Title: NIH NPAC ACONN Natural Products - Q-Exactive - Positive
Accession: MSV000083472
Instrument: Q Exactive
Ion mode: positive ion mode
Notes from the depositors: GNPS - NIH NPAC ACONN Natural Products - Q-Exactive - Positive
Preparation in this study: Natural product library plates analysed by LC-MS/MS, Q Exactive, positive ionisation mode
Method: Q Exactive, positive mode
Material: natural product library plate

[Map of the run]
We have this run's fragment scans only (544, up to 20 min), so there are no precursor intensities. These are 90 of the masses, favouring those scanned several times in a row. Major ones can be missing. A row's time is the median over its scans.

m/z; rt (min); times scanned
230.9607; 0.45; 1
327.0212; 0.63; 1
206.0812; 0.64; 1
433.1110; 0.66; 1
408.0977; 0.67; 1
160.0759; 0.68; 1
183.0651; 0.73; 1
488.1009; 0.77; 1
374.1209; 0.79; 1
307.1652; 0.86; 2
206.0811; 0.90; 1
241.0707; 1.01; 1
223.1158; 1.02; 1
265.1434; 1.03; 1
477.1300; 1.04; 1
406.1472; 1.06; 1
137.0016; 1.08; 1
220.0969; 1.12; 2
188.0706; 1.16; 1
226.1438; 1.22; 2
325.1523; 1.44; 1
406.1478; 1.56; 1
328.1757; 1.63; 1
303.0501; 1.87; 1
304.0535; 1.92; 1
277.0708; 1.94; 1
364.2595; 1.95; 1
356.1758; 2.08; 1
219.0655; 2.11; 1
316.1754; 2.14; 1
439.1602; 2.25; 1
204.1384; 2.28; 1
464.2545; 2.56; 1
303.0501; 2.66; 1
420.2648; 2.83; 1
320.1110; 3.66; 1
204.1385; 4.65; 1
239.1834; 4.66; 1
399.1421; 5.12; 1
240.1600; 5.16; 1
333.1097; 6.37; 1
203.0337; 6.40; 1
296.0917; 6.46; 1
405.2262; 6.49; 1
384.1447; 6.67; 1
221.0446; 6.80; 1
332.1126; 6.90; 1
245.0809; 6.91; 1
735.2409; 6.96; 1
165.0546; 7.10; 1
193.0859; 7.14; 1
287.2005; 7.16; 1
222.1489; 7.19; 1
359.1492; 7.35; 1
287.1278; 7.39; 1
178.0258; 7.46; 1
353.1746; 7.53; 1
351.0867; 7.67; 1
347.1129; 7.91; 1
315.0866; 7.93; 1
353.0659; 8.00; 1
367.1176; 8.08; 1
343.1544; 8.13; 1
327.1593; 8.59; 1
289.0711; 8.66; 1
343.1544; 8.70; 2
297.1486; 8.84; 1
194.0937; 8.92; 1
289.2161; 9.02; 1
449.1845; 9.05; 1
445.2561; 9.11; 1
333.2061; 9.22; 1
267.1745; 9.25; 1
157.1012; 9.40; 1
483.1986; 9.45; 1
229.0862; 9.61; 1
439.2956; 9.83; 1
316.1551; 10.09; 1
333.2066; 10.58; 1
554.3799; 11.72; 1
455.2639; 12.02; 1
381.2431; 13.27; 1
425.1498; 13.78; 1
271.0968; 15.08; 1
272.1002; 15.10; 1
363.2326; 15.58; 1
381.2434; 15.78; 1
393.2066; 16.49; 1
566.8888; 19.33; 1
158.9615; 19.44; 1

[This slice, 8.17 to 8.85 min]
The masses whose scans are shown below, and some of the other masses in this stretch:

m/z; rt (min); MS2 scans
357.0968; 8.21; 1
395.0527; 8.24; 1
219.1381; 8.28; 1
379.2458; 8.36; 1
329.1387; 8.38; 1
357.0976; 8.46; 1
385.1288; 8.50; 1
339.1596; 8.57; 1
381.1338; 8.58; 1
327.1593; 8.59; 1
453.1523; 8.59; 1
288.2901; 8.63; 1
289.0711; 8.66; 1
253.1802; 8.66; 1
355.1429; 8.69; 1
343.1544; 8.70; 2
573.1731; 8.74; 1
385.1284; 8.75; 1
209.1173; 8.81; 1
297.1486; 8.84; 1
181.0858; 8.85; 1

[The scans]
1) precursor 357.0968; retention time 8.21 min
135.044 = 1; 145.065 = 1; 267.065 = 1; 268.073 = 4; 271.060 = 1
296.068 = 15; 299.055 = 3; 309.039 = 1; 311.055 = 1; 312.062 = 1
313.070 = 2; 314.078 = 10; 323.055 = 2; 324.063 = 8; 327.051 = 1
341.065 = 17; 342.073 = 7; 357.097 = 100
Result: [M+H]+, C19H16O7, COc1ccc(-c2oc3cc4c(c(OC)c3c(=O)c2OC)OCO4)cc1, 7,9-dimethoxy-6-(4-methoxyphenyl)-[1,3]dioxolo[4,5-g]chromen-8-one [level 2] A positional isomer or stereoisomer could give the same spectrum.
Fragment ions:
  357.097 C19H17O7+ (precursor)
  342.073 C18H14O7+•
  341.065 C18H13O7+ loss of CH4
  327.051 C17H11O7+ loss of C2H6
  324.063 C18H12O6+•
  323.055 C18H11O6+
  314.078 C17H14O6+•
  313.070 C17H13O6+ loss of C2H4O
  311.055 C17H11O6+ loss of C2H6O
  309.039 C17H9O6+
  299.055 C16H11O6+ loss of C3H6O
  296.068 C17H12O5+•
  271.060 C15H11O5+ loss of C4H6O2
  268.073 C16H12O4+•
  267.065 C16H11O4+ loss of C3H6O3
  145.065 C10H9O+
  135.044 C8H7O2+

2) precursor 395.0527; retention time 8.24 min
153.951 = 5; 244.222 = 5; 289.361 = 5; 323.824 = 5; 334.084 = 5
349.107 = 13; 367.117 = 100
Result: Appears at about the same time as scan 1, and the two masses fit one molecule, C19H16O7, as [M+H]+ there and [M+K]+ here. That would make the ion C19H16KO7+.

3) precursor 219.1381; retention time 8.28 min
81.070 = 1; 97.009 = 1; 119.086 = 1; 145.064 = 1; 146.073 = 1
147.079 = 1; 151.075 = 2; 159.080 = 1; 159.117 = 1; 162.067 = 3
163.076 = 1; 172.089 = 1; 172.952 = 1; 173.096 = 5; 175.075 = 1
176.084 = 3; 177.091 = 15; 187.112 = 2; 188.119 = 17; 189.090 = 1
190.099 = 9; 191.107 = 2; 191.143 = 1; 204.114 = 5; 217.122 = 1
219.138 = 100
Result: Ion formula C14H19O2+; adduct and structure open. (p = 1.00).
Fragment ions:
  219.138 C14H19O2+ (precursor)
  204.114 C13H16O2+•
  191.143 C13H19O+ loss of CO
  191.107 C12H15O2+ loss of C2H4
  190.099 C12H14O2+•
  189.090 C12H13O2+ loss of C2H6
  188.119 C13H16O+•
  187.112 C13H15O+ loss of CH4O
  177.091 C11H13O2+ loss of C3H6
  176.084 C11H12O2+•
  175.075 C11H11O2+ loss of C3H8
  173.096 C12H13O+ loss of C2H6O
  162.067 C10H10O2+•
  159.117 C12H15+ loss of C2H4O2
  159.080 C11H11O+ loss of C3H8O
  151.075 C9H11O2+ loss of C5H8
  81.070 C6H9+

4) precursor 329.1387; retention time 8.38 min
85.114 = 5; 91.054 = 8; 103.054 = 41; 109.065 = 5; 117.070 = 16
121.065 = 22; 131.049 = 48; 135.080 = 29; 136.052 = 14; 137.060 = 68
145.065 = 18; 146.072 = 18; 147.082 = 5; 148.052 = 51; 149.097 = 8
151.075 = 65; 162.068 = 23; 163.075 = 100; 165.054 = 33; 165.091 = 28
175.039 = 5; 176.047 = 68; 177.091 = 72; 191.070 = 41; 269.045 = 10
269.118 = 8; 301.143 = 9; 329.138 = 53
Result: Ion formula C19H21O5+; adduct and structure open. (p = 1.00).
Fragment ions:
  329.138 C19H21O5+ (precursor)
  301.143 C18H21O4+ loss of CO
  269.118 C17H17O3+ loss of C2H4O2
  191.070 C11H11O3+
  177.091 C11H13O2+
  176.047 C10H8O3+•
  175.039 C10H7O3+
  165.091 C10H13O2+
  165.054 C9H9O3+
  163.075 C10H11O2+
  162.068 C10H10O2+•
  151.075 C9H11O2+
  149.097 C10H13O+
  148.052 C9H8O2+•
  146.072 C10H10O+•
  145.065 C10H9O+
  137.060 C8H9O2+
  136.052 C8H8O2+•
  135.080 C9H11O+
  131.049 C9H7O+
  121.065 C8H9O+
  117.070 C9H9+
  109.065 C7H9O+
  103.054 C8H7+
  91.054 C7H7+

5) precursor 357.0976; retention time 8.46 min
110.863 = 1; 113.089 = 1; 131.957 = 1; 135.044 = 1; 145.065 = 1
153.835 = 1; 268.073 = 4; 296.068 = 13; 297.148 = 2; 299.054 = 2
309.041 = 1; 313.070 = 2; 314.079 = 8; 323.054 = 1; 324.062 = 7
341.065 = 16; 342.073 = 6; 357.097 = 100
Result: [M+H]+ of 7,9-dimethoxy-6-(4-methoxyphenyl)-[1,3]dioxolo[4,5-g]chromen-8-one (C19H16O7); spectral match. COc1ccc(-c2oc3cc4c(c(OC)c3c(=O)c2OC)OCO4)cc1 No standard was run, so an isomer is possible. Compound class: Flavonoids.
Fragment ions:
  357.097 C19H17O7+ (precursor)
  342.073 C18H14O7+•
  341.065 C18H13O7+ loss of CH4
  324.062 C18H12O6+•
  323.054 C18H11O6+
  314.079 C17H14O6+•
  313.070 C17H13O6+ loss of C2H4O
  299.054 C16H11O6+ loss of C3H6O
  296.068 C17H12O5+•
  268.073 C16H12O4+•
  145.065 C10H9O+
  135.044 C8H7O2+

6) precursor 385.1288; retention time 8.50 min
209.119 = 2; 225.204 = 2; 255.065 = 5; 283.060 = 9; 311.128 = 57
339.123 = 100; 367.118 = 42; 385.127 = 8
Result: Likely formula C21H20O7 ([M+H]+, ion C21H21O7+). (p = 0.85).
Fragment ions:
  385.127 C21H21O7+ (precursor)
  367.118 C21H19O6+ loss of H2O
  339.123 C20H19O5+ loss of CH2O2
  311.128 C19H19O4+ loss of C2H2O3
  283.060 C16H11O5+
  255.065 C15H11O4+

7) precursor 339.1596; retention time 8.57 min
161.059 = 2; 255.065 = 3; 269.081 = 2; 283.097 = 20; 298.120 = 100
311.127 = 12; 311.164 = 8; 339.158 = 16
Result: Ion formula C21H23O4+; adduct and structure open. (p = 1.00).
Fragment ions:
  339.158 C21H23O4+ (precursor)
  311.164 C20H23O3+ loss of CO
  311.127 C19H19O4+ loss of C2H4
  298.120 C18H18O4+•
  283.097 C17H15O4+ loss of C4H8

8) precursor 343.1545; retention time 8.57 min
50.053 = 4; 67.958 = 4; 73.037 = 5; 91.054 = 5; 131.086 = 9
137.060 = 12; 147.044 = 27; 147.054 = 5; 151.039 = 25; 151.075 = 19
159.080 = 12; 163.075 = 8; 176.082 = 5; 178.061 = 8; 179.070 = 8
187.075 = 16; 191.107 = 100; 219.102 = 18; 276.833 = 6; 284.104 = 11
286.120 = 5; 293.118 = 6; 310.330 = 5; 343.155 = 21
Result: Likely formula C20H22O5 ([M+H]+, ion C20H23O5+). (p = 0.82).
Fragment ions:
  343.155 C20H23O5+ (precursor)
  293.118 C19H17O3+
  284.104 C17H16O4+•
  219.102 C13H15O3+
  191.107 C12H15O2+
  187.075 C12H11O2+
  179.070 C10H11O3+
  163.075 C10H11O2+
  159.080 C11H11O+
  151.075 C9H11O2+
  151.039 C8H7O3+
  147.044 C9H7O2+
  137.060 C8H9O2+
  131.086 C10H11+
  91.054 C7H7+
Chance of each structure:
  C=CCc1cc(OC)c(O)c(C(C)C(=O)c2ccc(O)c(OC)c2)c1 as [M+H]+ (in silico) (13%)
  2,5-bis(4-hydroxy-3-methoxyphenyl)-3,4-dimethyloxolan-3-ol, COc1cc(C2OC(c3ccc(O)c(OC)c3)C(C)(O)C2C)ccc1O as [M+H-H2O]+ (3%)
  none of these (84%)

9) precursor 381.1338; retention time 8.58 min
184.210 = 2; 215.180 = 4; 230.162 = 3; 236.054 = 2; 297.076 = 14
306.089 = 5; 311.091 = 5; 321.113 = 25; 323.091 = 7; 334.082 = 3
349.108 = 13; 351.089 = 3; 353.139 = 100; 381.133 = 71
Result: Best ion formula, uncertain: C22H21O6+. (p = 0.80).
Fragment ions:
  381.133 C22H21O6+ (precursor)
  353.139 C21H21O5+ loss of CO
  349.108 C21H17O5+ loss of CH4O
  323.091 C19H15O5+ loss of C3H6O
  321.113 C20H17O4+ loss of C2H4O2
  311.091 C18H15O5+ loss of C4H6O
  297.076 C17H13O5+ loss of C5H8O

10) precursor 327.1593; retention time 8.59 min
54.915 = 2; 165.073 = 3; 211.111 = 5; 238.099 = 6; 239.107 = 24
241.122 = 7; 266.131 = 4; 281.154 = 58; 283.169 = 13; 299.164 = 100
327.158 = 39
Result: Ion formula C20H23O4+; adduct and structure open. (p = 1.00).
Fragment ions:
  327.158 C20H23O4+ (precursor)
  299.164 C19H23O3+ loss of CO
  283.169 C19H23O2+ loss of CO2
  281.154 C19H21O2+ loss of CH2O2
  241.122 C16H17O2+ loss of C4H6O2
  239.107 C16H15O2+ loss of C4H8O2
  211.111 C15H15O+
Chance of each structure for C20H22O4 [M+H]+:
  triptonolide, CC(C)c1ccc2c(c1O)C(=O)CC1C3=C(CCC21C)C(=O)OC3 (24%)
  CC(C)C1=CC2=CC3OC(=O)C4(C)CCC=C(C2=C(O)C1=O)C34C (11%)
  CC(C)c1cc2c(cc1O)C1(C)CCCC3(C)C(=O)OC(=C31)C2=O (9%)
  Triptoquinonide, CC(C)C1=CC(=O)C2=C(CCC3C4=C(CCC23C)C(=O)OC4)C1=O (5%)
  none of these (51%)

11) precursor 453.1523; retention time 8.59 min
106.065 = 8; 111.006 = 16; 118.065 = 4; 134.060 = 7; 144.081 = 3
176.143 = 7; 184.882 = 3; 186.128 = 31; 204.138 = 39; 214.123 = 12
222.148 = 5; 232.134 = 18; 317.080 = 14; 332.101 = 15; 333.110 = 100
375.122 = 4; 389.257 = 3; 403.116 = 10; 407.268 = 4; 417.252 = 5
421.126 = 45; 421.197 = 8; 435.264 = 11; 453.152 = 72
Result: Neutral losses: CH4O to 421.126. Low-mass fragments fit 106.065 C7H8N+. Formula: undetermined. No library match.

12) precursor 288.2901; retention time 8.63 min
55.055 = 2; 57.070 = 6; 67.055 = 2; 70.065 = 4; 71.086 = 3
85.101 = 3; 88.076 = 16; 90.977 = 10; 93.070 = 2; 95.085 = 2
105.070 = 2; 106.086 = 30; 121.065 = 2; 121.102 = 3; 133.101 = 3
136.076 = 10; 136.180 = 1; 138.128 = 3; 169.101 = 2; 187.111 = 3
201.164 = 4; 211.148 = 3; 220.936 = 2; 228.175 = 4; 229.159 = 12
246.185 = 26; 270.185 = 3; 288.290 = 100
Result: Ion formula C17H38NO2+; adduct and structure open.

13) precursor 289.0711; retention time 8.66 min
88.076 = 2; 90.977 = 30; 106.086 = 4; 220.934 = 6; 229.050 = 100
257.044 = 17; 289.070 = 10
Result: Likely formula C15H12O6 ([M+H]+, ion C15H13O6+). (p = 0.96).
Fragment ions:
  289.070 C15H13O6+ (precursor)
  257.044 C14H9O5+ loss of CH4O
  229.050 C13H9O4+ loss of C2H4O2

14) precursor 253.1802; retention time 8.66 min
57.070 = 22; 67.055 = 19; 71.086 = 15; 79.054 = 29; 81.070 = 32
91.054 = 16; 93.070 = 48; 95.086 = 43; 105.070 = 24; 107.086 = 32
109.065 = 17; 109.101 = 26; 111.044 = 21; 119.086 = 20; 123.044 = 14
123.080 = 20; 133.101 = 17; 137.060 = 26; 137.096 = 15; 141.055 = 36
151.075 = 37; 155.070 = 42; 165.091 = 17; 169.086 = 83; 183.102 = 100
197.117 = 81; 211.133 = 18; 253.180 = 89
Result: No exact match. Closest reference: 4,4a-Dimethyl-6-prop-1-en-2-yl-1,3,4,5,6,7-hexahydronaphthalen-2-one, C=C(C)C1CC=C2CC(=O)CC(C)C2(C)C1 ([M+H]+ 219.1743), shifted by +34.0055 (+H2O2). So [M+H]+ of C15H24O3. Treat the relationship as a lead only.
Fragment ions:
  253.180 C15H25O3+ (precursor)
  211.133 C12H19O3+ loss of C3H6
  197.117 C11H17O3+ loss of C4H8
  183.102 C10H15O3+ loss of C5H10
  169.086 C9H13O3+ loss of C6H12
  165.091 C10H13O2+ loss of C5H12O
  155.070 C8H11O3+ loss of C7H14
  151.075 C9H11O2+
  141.055 C7H9O3+
  137.096 C9H13O+
  133.101 C10H13+
  123.080 C8H11O+
  119.086 C9H11+
  109.101 C8H13+
  109.065 C7H9O+
  107.086 C8H11+
  105.070 C8H9+
  95.086 C7H11+
  93.070 C7H9+
  91.054 C7H7+
  81.070 C6H9+
  79.054 C6H7+
  67.055 C5H7+
  57.070 C4H9+

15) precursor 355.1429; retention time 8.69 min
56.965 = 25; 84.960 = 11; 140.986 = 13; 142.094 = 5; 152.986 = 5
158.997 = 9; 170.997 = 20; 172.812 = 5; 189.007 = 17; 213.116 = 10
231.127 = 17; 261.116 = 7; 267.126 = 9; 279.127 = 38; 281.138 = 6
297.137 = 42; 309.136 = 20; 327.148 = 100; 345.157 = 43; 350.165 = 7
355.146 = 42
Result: Neutral losses: CO to 327.148, CH2O2 to 309.136. Formula: undetermined. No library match.

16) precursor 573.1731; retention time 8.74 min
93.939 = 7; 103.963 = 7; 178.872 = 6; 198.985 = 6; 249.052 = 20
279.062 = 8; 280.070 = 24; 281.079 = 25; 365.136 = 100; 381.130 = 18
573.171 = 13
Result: Tentative formulas, best first: C30H30NaO10+, score 0.69. Top candidate: [M+Na]+ of C30H30O10. Under C30H30NaO10+: peaks explained: 381.130 C20H22NaO6+, 365.136 C20H22NaO5+, 281.079 C15H14NaO4+, 279.062 C15H12NaO4+, 249.052 C14H10NaO3+, 198.985 C5H4NaO7+. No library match.

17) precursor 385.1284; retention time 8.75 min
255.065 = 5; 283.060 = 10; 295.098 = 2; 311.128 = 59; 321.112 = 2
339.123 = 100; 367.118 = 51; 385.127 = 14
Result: Likely formula C21H20O7 ([M+H]+, ion C21H21O7+). (p = 0.85).
Fragment ions:
  385.127 C21H21O7+ (precursor)
  367.118 C21H19O6+ loss of H2O
  339.123 C20H19O5+ loss of CH2O2
  311.128 C19H19O4+ loss of C2H2O3
  283.060 C16H11O5+
  255.065 C15H11O4+

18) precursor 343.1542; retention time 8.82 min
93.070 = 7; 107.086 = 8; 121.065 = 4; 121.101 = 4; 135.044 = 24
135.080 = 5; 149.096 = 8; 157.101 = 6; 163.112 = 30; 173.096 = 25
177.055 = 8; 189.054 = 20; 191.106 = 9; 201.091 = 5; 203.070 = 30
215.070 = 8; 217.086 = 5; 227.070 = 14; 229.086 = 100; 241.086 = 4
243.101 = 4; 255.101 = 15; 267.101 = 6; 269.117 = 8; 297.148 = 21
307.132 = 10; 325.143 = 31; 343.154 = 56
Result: Likely formula C20H22O5 ([M+H]+, ion C20H23O5+). (p = 0.75).
Fragment ions:
  343.154 C20H23O5+ (precursor)
  325.143 C20H21O4+ loss of H2O
  307.132 C20H19O3+ loss of 2 H2O
  297.148 C19H21O3+ loss of CH2O2
  269.117 C17H17O3+ loss of C3H6O2
  267.101 C17H15O3+ loss of C3H8O2
  255.101 C16H15O3+ loss of C4H8O2
  243.101 C15H15O3+
  241.086 C15H13O3+
  229.086 C14H13O3+
  227.070 C14H11O3+
  217.086 C13H13O3+
  215.070 C13H11O3+
  203.070 C12H11O3+
  201.091 C13H13O2+
  191.106 C12H15O2+
  189.054 C11H9O3+
  177.055 C10H9O3+
  173.096 C12H13O+
  163.112 C11H15O+
  157.101 C12H13+
  149.096 C10H13O+
  135.080 C9H11O+
  135.044 C8H7O2+
  121.101 C9H13+
  121.065 C8H9O+
  107.086 C8H11+
  93.070 C7H9+
Chance of each structure for C20H22O5 [M+H]+:
  C=CC(C)(CC1CC(C)C(=O)O1)c1c(O)c2c(C)cccc2oc1=O (10%)
  none of these (90%)

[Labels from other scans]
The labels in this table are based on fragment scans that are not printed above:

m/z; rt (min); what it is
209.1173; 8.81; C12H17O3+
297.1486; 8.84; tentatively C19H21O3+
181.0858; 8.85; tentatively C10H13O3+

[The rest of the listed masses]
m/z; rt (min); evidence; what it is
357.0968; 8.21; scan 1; putatively 7,9-dimethoxy-6-(4-methoxyphenyl)-[1,3]dioxolo[4,5-g]chromen-8-one, C19H16O7 [M+H]+
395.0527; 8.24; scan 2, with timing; probably [M+K]+ of the molecule that gives 357.0968 (C19H16O7)
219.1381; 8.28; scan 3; C14H19O2+
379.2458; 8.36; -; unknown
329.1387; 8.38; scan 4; C19H21O5+
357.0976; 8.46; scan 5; putatively 7,9-dimethoxy-6-(4-methoxyphenyl)-[1,3]dioxolo[4,5-g]chromen-8-one, C19H16O7 [M+H]+
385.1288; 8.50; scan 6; probably C21H20O7 [M+H]+
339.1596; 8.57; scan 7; C21H23O4+
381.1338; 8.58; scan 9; tentatively C22H21O6+
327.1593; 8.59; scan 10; C20H23O4+
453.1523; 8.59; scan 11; unknown
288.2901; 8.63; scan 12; probably C17H38NO2+
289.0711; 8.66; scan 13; probably C15H12O6 [M+H]+
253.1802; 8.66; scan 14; probably C15H24O3 [M+H]+
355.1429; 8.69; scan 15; unknown
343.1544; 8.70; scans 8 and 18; probably C20H22O5 [M+H]+
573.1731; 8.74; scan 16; unknown
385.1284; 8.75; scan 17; probably C21H20O7 [M+H]+

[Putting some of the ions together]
- At 8.21 min, 2 masses probably come from one molecule, putatively 7,9-dimethoxy-6-(4-methoxyphenyl)-[1,3]dioxolo[4,5-g]chromen-8-one (C19H16O7): 357.0968 [M+H]+ and 395.0527 [M+K]+.